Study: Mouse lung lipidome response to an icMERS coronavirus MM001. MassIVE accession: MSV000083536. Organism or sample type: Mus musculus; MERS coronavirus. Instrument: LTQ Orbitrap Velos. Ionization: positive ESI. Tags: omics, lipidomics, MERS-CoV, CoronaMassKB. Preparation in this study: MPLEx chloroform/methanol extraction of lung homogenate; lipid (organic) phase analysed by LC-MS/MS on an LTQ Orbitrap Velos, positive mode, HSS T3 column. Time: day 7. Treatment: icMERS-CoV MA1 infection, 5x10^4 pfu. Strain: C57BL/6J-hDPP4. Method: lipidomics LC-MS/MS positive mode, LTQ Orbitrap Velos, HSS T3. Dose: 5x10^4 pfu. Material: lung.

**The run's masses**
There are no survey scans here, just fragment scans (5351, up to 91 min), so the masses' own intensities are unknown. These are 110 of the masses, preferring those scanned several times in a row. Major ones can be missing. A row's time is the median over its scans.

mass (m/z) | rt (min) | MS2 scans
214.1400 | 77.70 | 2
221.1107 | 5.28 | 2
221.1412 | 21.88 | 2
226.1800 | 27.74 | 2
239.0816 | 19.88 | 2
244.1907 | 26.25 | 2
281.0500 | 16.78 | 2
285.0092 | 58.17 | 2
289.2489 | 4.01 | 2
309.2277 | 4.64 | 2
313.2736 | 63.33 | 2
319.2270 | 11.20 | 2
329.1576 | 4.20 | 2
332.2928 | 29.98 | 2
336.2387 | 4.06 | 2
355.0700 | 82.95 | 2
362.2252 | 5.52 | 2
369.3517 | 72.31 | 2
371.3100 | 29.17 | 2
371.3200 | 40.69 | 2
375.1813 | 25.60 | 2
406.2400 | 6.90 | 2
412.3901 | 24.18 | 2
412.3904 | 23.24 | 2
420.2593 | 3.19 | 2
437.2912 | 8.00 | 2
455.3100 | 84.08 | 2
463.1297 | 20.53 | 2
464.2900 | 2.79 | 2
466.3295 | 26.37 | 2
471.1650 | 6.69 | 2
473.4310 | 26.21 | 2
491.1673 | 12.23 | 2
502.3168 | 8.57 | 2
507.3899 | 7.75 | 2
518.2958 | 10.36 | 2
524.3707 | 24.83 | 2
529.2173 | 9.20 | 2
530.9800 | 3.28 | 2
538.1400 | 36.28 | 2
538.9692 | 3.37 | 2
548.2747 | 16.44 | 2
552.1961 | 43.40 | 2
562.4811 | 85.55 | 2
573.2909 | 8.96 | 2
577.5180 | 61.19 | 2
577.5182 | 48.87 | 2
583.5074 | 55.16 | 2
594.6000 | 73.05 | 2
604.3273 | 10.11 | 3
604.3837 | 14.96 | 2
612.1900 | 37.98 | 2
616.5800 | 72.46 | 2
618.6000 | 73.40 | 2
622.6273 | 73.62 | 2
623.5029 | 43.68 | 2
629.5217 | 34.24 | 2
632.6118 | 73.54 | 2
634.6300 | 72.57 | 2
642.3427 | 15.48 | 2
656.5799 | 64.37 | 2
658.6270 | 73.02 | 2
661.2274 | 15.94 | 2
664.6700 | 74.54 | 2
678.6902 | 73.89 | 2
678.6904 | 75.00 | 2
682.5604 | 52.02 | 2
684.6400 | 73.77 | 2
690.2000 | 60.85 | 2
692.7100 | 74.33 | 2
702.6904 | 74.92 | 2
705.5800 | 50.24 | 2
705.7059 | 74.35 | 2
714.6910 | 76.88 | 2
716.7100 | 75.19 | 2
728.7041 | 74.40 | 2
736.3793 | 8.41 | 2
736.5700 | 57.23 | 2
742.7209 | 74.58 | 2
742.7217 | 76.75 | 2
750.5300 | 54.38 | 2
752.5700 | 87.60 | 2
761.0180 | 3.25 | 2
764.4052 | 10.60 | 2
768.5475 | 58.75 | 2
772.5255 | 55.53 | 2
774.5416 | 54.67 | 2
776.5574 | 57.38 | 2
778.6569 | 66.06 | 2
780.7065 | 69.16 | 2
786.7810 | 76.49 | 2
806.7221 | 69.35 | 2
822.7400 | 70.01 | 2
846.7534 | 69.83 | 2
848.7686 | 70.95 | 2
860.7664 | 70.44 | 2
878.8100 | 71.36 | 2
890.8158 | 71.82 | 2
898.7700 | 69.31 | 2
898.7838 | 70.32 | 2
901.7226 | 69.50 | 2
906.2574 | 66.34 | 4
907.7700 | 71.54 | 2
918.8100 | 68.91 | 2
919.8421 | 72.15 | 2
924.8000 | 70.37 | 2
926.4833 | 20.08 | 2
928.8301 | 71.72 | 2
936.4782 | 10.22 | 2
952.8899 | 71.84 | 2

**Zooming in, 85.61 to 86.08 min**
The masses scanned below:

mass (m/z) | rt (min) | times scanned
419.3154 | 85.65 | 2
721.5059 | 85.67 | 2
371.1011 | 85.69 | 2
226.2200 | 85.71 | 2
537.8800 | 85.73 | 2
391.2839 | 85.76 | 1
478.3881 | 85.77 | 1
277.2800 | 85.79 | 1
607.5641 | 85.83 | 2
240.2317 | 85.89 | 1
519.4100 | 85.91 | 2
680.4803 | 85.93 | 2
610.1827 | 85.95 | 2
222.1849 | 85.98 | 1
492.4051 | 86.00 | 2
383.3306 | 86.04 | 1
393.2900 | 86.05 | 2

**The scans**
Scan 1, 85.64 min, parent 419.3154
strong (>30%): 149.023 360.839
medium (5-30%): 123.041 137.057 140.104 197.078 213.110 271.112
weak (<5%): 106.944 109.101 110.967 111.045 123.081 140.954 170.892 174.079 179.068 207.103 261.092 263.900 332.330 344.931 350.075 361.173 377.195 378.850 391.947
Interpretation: Ion C26H43O4+, likely [M+H]+ of C26H42O4; structure open.

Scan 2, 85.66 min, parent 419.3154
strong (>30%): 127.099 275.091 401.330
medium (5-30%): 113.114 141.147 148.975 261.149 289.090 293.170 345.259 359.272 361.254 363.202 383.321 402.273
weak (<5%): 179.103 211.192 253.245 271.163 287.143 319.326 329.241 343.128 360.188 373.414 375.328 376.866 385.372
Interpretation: Tentative composition C26H43O4+. A better scan would help confirm this. Much of the strong signal is not assigned to this ion.

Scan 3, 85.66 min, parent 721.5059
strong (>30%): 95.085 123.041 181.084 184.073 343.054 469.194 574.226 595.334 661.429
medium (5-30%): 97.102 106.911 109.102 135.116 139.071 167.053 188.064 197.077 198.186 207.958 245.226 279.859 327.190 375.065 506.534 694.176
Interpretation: By mass alone: 135.116 C10H15+, 109.102 C8H13+, 97.102 C7H13+, 95.085 C7H11+.

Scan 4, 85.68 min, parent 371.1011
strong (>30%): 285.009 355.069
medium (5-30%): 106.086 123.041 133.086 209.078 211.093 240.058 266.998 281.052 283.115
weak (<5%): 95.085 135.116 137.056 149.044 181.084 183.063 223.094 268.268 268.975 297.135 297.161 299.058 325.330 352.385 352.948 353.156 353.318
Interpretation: Reads as siloxane background ion. Estimated probability 0.95.

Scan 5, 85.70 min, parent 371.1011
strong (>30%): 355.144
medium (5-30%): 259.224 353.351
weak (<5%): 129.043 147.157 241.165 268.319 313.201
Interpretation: Reads as siloxane background ion. A better scan would help confirm this. Estimated probability 0.93.

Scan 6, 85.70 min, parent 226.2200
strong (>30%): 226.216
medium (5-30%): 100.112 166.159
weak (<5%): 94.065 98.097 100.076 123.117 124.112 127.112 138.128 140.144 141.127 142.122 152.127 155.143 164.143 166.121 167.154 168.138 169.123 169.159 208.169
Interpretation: No confident match or formula.

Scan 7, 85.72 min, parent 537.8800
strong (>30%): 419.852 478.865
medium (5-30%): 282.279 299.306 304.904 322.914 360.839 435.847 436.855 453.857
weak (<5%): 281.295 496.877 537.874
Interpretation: Reads as inorganic or metal-containing ion. Estimated probability 0.80.

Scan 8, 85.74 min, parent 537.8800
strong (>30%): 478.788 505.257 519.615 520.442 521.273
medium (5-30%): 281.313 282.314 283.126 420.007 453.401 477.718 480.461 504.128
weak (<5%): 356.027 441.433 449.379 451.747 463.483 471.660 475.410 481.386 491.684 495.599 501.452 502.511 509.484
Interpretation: Reads as inorganic or metal-containing ion. A better scan would help confirm this. Estimated probability 0.78.

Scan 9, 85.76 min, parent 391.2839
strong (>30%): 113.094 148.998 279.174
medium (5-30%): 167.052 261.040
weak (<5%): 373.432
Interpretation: Ion C24H39O4+, likely [M+H]+ of C24H38O4; structure open. Much of the strong signal is not assigned to this ion.

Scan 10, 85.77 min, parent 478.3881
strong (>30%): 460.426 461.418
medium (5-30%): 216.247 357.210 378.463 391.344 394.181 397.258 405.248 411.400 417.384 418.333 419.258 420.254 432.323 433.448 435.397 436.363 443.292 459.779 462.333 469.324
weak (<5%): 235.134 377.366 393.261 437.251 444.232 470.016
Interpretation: Tentative composition C29H52NO4+.

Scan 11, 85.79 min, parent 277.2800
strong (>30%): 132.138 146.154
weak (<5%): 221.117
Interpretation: Unknown.

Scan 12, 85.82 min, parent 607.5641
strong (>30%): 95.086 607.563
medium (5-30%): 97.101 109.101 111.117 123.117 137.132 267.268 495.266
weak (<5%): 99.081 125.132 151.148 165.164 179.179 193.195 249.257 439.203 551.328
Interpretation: Composition C39H75O4+; not identified further. Estimated probability 1.00. Likely class: Glycerolipids.
Peak formulas, by exact mass: 95.086 C7H11+; 97.101 C7H13+; 109.101 C8H13+; 111.117 C8H15+; 123.117 C9H15+; 125.132 C9H17+; 137.132 C10H17+; 151.148 C11H19+; 165.164 C12H21+; 249.257 C18H33+; 267.268 C18H35O+; 607.563 C39H75O4+ (precursor)

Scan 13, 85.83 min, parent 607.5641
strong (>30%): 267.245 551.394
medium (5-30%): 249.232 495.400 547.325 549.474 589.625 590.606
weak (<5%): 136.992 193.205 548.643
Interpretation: Composition C39H75O4+; not identified further. A better scan would help confirm this.

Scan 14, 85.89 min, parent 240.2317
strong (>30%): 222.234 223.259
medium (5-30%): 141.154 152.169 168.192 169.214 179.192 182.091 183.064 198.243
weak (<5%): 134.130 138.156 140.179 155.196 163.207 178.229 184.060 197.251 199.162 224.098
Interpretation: Tentative composition C15H30NO+. A better scan would help confirm this. Much of the strong signal is not assigned to this ion.

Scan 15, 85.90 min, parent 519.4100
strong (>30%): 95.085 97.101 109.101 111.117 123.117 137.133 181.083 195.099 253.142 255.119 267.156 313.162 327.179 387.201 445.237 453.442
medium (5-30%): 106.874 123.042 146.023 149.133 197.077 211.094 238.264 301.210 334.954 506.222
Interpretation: By mass alone: 149.133 C11H17+, 137.133 C10H17+, 123.117 C9H15+, 111.117 C8H15+, 109.101 C8H13+, 97.101 C7H13+, 95.085 C7H11+.

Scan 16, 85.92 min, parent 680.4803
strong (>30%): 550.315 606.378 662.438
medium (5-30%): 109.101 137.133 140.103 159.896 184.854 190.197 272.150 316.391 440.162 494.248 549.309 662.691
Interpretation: By mass alone: 137.133 C10H17+, 109.101 C8H13+.

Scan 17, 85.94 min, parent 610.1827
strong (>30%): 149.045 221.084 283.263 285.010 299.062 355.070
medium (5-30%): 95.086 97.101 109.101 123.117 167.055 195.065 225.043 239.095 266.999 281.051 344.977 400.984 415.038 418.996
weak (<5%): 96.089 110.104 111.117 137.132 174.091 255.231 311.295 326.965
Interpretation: By mass alone: 123.117 C9H15+, 109.101 C8H13+, 97.101 C7H13+, 95.086 C7H11+.

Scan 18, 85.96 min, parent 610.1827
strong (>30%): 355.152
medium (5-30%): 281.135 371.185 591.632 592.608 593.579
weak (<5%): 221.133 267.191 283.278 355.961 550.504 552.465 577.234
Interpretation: Reads as siloxane background ion. A better scan would help confirm this. Estimated probability 0.93.

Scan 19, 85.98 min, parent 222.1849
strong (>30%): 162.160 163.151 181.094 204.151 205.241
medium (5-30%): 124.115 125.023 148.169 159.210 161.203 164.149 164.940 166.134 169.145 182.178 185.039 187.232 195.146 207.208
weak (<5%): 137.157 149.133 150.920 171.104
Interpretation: Tentative composition C14H24NO+. Much of the strong signal is not assigned to this ion.

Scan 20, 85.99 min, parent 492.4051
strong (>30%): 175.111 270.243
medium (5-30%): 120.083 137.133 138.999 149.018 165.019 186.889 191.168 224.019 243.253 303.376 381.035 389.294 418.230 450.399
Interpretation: Ranked ion formulas (unconfirmed): C30H54NO4+, score 0.20. By mass alone: 137.133 C10H17+.

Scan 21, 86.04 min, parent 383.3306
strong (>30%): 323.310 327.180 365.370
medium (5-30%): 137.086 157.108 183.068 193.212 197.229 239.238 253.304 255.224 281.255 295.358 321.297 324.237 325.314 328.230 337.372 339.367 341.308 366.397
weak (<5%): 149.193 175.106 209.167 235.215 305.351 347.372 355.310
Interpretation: Neutral losses: C2H4O2 to 323.310. By mass alone: 157.108 C6H13N4O+.

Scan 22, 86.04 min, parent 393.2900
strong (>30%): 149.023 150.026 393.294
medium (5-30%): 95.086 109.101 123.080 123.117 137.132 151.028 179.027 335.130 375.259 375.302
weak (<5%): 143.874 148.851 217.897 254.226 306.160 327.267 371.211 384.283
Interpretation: By mass alone: 137.132 C10H17+, 123.117 C9H15+, 109.101 C8H13+, 95.086 C7H11+.

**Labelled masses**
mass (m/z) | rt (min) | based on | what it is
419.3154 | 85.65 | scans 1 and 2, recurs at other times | probably C26H42O4 [M+H]+ (perhaps background, or a peak's tail)
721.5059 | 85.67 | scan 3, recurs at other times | no label (perhaps background, or a peak's tail)
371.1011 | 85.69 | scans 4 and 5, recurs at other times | probably a siloxane background ion (perhaps background, or a peak's tail)
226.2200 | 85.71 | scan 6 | no label
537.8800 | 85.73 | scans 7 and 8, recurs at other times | probably an inorganic or metal-containing ion (perhaps background, or a peak's tail)
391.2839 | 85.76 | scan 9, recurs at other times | probably C24H38O4 [M+H]+ (the spectrum may be mixed) (perhaps background, or a peak's tail)
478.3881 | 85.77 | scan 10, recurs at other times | tentatively C29H52NO4+ (perhaps background, or a peak's tail)
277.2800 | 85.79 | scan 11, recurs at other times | no label (perhaps background, or a peak's tail)
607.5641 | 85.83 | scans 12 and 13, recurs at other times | C39H75O4+ (perhaps background, or a peak's tail)
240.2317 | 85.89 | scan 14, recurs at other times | tentatively C15H30NO+ (the spectrum may be mixed) (perhaps background, or a peak's tail)
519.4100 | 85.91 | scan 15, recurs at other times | no label (perhaps background, or a peak's tail)
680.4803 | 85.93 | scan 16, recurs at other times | no label (perhaps background, or a peak's tail)
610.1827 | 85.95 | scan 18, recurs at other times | probably a siloxane background ion (perhaps background, or a peak's tail)
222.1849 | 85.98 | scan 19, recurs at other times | tentatively C14H24NO+ (the spectrum may be mixed) (perhaps background, or a peak's tail)
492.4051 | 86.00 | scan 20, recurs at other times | no label (perhaps background, or a peak's tail)
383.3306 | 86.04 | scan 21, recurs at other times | no label (perhaps background, or a peak's tail)
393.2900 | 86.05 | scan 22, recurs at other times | no label (perhaps background, or a peak's tail)